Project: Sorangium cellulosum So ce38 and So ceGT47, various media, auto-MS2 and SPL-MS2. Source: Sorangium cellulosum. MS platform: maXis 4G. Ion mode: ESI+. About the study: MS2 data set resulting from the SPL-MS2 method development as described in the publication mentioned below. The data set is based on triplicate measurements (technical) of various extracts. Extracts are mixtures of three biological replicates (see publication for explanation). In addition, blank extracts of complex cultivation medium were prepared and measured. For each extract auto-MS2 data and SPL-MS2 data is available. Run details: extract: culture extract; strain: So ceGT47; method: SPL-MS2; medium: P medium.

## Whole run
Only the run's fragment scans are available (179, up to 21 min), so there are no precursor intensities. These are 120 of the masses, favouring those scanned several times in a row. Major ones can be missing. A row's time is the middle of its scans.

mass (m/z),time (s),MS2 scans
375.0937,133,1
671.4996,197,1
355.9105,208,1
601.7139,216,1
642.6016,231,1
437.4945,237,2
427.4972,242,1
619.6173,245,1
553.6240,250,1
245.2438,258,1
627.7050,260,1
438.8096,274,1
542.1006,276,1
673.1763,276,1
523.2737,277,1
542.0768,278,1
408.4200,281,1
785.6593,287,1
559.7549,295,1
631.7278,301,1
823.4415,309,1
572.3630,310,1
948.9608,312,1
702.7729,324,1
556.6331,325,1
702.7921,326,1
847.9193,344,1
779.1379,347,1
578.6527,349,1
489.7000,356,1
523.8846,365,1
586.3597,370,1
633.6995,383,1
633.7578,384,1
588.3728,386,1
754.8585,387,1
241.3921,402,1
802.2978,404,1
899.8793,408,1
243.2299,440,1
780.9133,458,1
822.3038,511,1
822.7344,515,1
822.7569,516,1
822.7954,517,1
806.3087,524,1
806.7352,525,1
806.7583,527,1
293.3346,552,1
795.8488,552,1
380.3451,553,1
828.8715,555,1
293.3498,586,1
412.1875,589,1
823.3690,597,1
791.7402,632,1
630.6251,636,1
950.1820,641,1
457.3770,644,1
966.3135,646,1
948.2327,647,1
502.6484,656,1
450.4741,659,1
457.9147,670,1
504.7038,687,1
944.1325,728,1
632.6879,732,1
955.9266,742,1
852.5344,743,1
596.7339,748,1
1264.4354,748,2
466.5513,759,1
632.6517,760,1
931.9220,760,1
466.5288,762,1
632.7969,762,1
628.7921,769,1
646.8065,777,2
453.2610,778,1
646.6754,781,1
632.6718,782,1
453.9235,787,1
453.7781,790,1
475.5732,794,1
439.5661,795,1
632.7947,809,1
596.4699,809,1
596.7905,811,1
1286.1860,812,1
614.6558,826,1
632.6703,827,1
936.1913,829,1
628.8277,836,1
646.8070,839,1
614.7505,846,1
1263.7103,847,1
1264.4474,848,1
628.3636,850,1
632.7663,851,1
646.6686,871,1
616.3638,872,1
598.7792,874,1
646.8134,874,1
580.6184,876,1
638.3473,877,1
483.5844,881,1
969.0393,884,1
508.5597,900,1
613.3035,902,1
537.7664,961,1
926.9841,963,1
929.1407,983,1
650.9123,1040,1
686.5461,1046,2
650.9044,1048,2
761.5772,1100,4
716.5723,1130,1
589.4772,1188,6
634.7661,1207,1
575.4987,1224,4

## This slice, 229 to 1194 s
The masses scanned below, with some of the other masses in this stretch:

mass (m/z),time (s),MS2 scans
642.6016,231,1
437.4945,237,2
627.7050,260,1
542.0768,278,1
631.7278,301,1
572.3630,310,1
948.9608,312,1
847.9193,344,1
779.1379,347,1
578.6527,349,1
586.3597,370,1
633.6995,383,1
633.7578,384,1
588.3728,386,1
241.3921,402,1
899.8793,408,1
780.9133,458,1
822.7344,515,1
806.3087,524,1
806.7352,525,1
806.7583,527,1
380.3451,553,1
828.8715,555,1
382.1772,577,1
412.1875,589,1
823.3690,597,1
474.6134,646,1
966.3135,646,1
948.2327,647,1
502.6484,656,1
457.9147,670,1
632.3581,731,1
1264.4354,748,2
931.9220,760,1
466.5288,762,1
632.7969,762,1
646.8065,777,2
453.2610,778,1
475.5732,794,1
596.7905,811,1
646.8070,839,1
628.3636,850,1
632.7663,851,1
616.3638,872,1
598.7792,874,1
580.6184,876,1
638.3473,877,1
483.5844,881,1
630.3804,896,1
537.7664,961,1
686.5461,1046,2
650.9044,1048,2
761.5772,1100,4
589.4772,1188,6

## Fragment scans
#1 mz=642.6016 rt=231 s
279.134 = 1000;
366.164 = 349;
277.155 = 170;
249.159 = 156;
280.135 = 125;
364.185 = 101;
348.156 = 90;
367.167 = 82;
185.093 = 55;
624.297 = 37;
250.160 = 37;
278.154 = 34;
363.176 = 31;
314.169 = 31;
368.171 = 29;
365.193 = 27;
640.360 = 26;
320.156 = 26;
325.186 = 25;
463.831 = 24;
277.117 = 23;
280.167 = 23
Ion formula probably C39H80NO5+. Some main peaks are unassigned, so the spectrum may be mixed.

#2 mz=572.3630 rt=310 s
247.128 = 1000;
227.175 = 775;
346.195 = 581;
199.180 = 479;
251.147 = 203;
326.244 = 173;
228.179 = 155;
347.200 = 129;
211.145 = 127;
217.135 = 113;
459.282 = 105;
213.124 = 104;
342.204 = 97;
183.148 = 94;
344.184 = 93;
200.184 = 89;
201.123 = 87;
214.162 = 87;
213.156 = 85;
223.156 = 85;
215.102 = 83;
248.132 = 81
Likely formula C27H49N5O8 ([M+H]+, ion C27H50N5O8+).
Peak assignments: 326.244 C17H32N3O3+ | 247.128 C10H19N2O5+ | 227.175 C12H23N2O2+ | 217.135 C13H17N2O+ | 215.102 C9H15N2O4+ | 213.124 C10H17N2O3+ | 211.145 C11H19N2O2+ | 201.123 C9H17N2O3+ | 199.180 C11H23N2O+

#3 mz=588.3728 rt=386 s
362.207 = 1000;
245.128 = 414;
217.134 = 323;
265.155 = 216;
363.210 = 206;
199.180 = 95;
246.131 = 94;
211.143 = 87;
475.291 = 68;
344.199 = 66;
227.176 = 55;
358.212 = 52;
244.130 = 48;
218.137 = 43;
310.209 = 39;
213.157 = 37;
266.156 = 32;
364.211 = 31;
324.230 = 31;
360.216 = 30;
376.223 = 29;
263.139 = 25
Likely formula C31H49N5O6 ([M+H]+, ion C31H50N5O6+).
Peak assignments: 475.291 C25H39N4O5+ | 362.207 C19H28N3O4+ | 358.212 C20H28N3O3+ | 265.155 C14H21N2O3+ | 245.128 C14H17N2O2+ | 244.130 C10H18N3O4+ | 227.176 C12H23N2O2+ | 217.134 C13H17N2O+ | 211.143 C11H19N2O2+ | 199.180 C11H23N2O+
Possible structures for C31H49N5O6 [M+H]+ (probability): CC(C)CC(N)C(=O)NC(CC(C)C)C(=O)N1CCCC1C(=O)NC(Cc1ccccc1)C(=O)NC(C(=O)O)C(C)C (in silico) 7% | CCC(C)C(N)C(=O)NC(C(=O)N1CCCC1C(=O)NC(Cc1ccccc1)C(=O)NC(C(=O)O)C(C)C)C(C)CC (in silico) 4% | other 89%

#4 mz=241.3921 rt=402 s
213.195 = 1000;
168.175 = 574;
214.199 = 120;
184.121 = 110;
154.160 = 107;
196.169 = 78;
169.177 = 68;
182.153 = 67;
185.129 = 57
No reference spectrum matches. Formula: undetermined.

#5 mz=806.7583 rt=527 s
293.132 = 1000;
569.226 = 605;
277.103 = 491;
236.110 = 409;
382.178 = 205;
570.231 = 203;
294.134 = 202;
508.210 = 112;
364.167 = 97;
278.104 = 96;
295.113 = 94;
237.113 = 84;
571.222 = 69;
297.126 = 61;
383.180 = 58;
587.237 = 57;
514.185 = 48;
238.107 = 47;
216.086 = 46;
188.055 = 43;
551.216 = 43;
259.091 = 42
Ion formula probably C51H100NO5+.

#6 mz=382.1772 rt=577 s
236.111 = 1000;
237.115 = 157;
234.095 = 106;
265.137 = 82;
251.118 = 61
Likely Lipothiazole B, CCCCCCCc1nc(C=CC(=O)NCC(=O)NC(C)C(=O)O)cs1 or a close isomer (C18H27N3O4S, [M+H]+).
Peak assignments: 265.137 C14H21N2OS+ | 251.118 C16H15N2O+ | 236.111 C13H18NOS+ | 234.095 C13H16NOS+
Possible structures for C18H27N3O4S [M+H]+ (probability): Lipothiazole B, CCCCCCCc1nc(C=CC(=O)NCC(=O)NC(C)C(=O)O)cs1 21% | other 79%

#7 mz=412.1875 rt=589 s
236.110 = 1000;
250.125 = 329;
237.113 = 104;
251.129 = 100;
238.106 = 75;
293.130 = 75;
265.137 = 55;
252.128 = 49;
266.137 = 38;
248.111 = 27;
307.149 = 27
[M+H]+ of C19H29N3O5S: Lipothiazole D, CC(C)CCCCCc1nc(C=CC(=O)NCC(=O)NC(CO)C(=O)O)cs1, or an isomer much like it.
Peak assignments: 265.137 C14H21N2OS+ | 250.125 C14H20NOS+ | 238.106 C12H16NO4+ | 236.110 C13H18NOS+

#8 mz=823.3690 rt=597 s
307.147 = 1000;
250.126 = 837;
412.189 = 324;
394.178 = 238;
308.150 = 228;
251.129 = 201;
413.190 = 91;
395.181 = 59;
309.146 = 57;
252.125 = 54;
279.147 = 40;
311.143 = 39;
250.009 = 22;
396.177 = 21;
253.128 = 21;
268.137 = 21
[2M+H]+ of C19H29N3O5S; a weak lead is Lipothiazole D, CC(C)CCCCCc1nc(C=CC(=O)NCC(=O)NC(CO)C(=O)O)cs1 or something close to it. This ion alone may not settle the call.
Peak assignments: 250.126 C14H20NOS+

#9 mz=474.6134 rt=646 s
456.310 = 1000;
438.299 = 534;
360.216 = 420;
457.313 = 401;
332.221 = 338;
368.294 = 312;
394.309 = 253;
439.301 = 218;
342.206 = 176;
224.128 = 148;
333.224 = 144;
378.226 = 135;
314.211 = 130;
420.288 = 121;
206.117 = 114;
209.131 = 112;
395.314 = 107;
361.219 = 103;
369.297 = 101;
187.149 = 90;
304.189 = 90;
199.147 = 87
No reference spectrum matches. Formula: undetermined.

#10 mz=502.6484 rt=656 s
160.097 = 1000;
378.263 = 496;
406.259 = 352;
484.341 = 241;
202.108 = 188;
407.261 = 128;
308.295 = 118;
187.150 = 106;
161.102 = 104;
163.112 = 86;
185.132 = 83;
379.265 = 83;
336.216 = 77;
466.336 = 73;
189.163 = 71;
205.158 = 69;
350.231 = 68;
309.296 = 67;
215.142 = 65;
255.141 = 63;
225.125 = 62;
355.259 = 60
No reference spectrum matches. Formula: undetermined. Fragments with one fitting formula: 160.097 C7H14NO3+.

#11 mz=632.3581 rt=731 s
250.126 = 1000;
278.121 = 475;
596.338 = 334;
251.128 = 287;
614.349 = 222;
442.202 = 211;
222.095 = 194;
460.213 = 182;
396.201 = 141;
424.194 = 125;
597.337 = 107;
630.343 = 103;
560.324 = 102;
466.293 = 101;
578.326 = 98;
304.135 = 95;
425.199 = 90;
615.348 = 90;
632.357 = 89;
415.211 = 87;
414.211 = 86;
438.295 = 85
Likely formula C35H53NO7S ([M+H]+, ion C35H54NO7S+). Likely class: Azoles.
Peak assignments: 632.357 C35H54NO7S+ precursor | 614.349 C35H52NO6S+ (H2O lost) | 596.338 C35H50NO5S+ (2 H2O lost) | 466.293 C29H40NO4+ | 460.213 C25H34NO5S+ | 442.202 C25H32NO4S+ | 424.194 C22H32O6S+• | 415.211 C24H31O6+ | 414.211 C24H32NO3S+ | 250.126 C14H20NOS+ | 222.095 C12H16NOS+

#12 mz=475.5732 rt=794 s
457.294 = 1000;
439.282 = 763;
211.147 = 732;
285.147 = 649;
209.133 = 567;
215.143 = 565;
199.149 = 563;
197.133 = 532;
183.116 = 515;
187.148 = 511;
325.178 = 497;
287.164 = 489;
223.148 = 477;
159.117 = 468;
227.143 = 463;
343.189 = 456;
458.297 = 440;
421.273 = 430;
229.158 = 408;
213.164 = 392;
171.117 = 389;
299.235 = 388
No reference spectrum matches. Formula: undetermined. Fragments with one fitting formula: 171.117 C13H15+, 159.117 C12H15+.

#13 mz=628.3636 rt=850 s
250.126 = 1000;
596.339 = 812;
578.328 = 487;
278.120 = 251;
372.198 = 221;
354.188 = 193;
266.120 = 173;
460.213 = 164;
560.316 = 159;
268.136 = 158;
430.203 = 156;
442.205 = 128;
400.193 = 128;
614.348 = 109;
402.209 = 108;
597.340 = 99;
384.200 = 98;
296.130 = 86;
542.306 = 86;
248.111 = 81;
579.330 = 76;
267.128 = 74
Ion formula probably C36H54NO6S+. This ion alone may not settle the call.
Peak assignments: 614.348 C35H52NO6S+ (CH2 lost) | 596.339 C35H50NO5S+ (CH4O lost) | 578.328 C35H48NO4S+ | 542.306 C35H44NO2S+ | 460.213 C25H34NO5S+ | 442.205 C25H32NO4S+ | 430.203 C24H32NO4S+ | 402.209 C23H32NO3S+ | 400.193 C23H30NO3S+ | 384.200 C23H30NO2S+ | 372.198 C22H30NO2S+ | 354.188 C22H28NOS+ | 296.130 C15H22NO3S+ | 278.120 C15H20NO2S+ | 268.136 C14H22NO2S+ | 266.120 C14H20NO2S+ | 250.126 C14H20NOS+

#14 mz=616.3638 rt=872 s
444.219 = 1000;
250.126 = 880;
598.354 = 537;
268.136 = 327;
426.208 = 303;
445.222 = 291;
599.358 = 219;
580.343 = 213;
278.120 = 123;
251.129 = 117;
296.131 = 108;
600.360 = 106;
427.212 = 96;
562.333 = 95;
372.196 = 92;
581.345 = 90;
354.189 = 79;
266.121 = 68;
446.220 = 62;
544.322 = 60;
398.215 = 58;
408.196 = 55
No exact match. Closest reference: Thuggacin A, CC=C(C)C=C(C)C(O)C(C)C(O)C(O)C1CC=CC=CC(O)CC(O)C(C)c2nc(cs2)C=C(CCCCCC)C(=O)O1 ([M+H]+ 632.3616), shifted by -15.9949 (-O). (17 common, 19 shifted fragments) Formula C35H53NO6S, [M+H]+. Most simply one oxygen fewer (a deoxy form), position undetermined.
Peak assignments: 598.354 C35H52NO5S+ (H2O lost) | 580.343 C35H50NO4S+ (2 H2O lost) | 562.333 C35H48NO3S+ (3 H2O lost) | 544.322 C35H46NO2S+ | 444.219 C25H34NO4S+ | 426.208 C25H32NO3S+ | 398.215 C24H32NO2S+ | 296.131 C15H22NO3S+ | 278.120 C15H20NO2S+ | 268.136 C14H22NO2S+ | 266.121 C14H20NO2S+ | 250.126 C14H20NOS+

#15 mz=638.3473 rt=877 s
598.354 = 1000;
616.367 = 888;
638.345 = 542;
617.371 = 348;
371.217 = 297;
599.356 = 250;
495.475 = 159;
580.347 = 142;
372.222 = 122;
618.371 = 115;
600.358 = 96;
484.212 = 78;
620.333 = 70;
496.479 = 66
The ion is C35H53NNaO6S+. This ion alone may not settle the call.

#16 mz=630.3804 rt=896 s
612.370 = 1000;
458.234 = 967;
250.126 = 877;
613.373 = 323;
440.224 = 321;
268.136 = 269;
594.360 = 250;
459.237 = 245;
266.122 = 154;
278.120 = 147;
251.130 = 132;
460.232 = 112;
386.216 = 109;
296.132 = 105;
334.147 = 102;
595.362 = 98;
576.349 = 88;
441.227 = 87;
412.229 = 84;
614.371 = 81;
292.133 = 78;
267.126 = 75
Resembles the [M+H]+ spectrum of Thuggacin A (CC=C(C)C=C(C)C(O)C(C)C(O)C(O)C1CC=CC=CC(O)CC(O)C(C)c2nc(cs2)C=C(CCCCCC)C(=O)O1, m/z 632.3616); the precursor differs by +CH2 -O. (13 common, 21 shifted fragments) Likely C36H55NO6S, observed as [M+H]+. Treat the relationship as a lead only.
Peak assignments: 612.370 C36H54NO5S+ (H2O lost) | 594.360 C36H52NO4S+ (2 H2O lost) | 576.349 C36H50NO3S+ (3 H2O lost) | 458.234 C26H36NO4S+ | 440.224 C26H34NO3S+ | 412.229 C25H34NO2S+ | 386.216 C23H32NO2S+ | 296.132 C15H22NO3S+ | 278.120 C15H20NO2S+ | 268.136 C14H22NO2S+ | 266.122 C14H20NO2S+ | 250.126 C14H20NOS+

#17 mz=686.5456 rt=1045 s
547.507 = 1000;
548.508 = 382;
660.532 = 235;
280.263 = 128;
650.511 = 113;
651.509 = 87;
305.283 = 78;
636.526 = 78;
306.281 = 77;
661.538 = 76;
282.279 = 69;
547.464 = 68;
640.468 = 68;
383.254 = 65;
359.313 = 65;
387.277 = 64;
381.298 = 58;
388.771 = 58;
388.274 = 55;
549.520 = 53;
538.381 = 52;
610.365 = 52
Likely inorganic or metal-containing ion.

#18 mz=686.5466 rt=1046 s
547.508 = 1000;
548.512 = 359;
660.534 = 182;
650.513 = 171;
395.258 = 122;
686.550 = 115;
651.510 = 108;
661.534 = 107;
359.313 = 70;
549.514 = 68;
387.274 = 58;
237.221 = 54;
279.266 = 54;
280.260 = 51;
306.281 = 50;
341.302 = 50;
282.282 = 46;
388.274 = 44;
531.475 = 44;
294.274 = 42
Likely inorganic or metal-containing ion.

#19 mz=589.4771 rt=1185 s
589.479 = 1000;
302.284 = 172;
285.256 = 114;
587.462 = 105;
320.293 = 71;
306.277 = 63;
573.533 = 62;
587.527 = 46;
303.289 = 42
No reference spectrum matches. Tentative formulas, best first: C32H65N2O7+, score 0.15.

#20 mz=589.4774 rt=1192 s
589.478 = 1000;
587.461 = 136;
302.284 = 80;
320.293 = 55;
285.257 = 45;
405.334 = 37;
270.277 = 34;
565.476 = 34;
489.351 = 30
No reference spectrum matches. Tentative formulas, best first: C32H65N2O7+, score 0.25.

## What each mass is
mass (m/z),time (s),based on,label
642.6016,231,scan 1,tentatively C39H80NO5+ (the spectrum may be mixed)
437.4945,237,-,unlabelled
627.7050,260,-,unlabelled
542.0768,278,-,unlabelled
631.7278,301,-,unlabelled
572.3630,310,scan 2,probably C27H49N5O8 [M+H]+
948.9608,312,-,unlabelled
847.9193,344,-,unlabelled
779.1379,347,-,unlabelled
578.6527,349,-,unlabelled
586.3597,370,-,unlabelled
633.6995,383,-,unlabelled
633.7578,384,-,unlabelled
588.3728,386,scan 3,probably C31H49N5O6 [M+H]+
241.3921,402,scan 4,unlabelled
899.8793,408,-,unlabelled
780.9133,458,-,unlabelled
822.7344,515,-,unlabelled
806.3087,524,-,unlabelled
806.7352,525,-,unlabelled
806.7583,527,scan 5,tentatively C51H100NO5+
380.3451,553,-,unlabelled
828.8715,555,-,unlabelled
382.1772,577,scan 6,"likely Lipothiazole B or an isomer, C18H27N3O4S [M+H]+"
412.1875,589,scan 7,"Lipothiazole D or an isomer, C19H29N3O5S [M+H]+"
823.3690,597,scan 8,"tentatively Lipothiazole D or an isomer, C19H29N3O5S [2M+H]+"
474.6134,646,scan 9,unlabelled
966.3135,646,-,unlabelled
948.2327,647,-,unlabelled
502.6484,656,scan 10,unlabelled
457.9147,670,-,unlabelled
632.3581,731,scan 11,probably C35H53NO7S [M+H]+
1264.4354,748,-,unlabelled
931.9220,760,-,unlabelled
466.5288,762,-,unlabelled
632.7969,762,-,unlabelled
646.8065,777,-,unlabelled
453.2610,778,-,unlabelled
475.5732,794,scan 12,unlabelled
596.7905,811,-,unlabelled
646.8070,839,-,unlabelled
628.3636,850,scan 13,tentatively C36H54NO6S+
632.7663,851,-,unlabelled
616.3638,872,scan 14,probably C35H53NO6S [M+H]+
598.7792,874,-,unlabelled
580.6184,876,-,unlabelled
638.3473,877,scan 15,probably C35H53NNaO6S+
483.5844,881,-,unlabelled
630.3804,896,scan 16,probably C36H55NO6S [M+H]+
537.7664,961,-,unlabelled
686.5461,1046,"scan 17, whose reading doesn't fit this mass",unlabelled
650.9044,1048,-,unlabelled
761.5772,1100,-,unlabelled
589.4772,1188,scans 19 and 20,unlabelled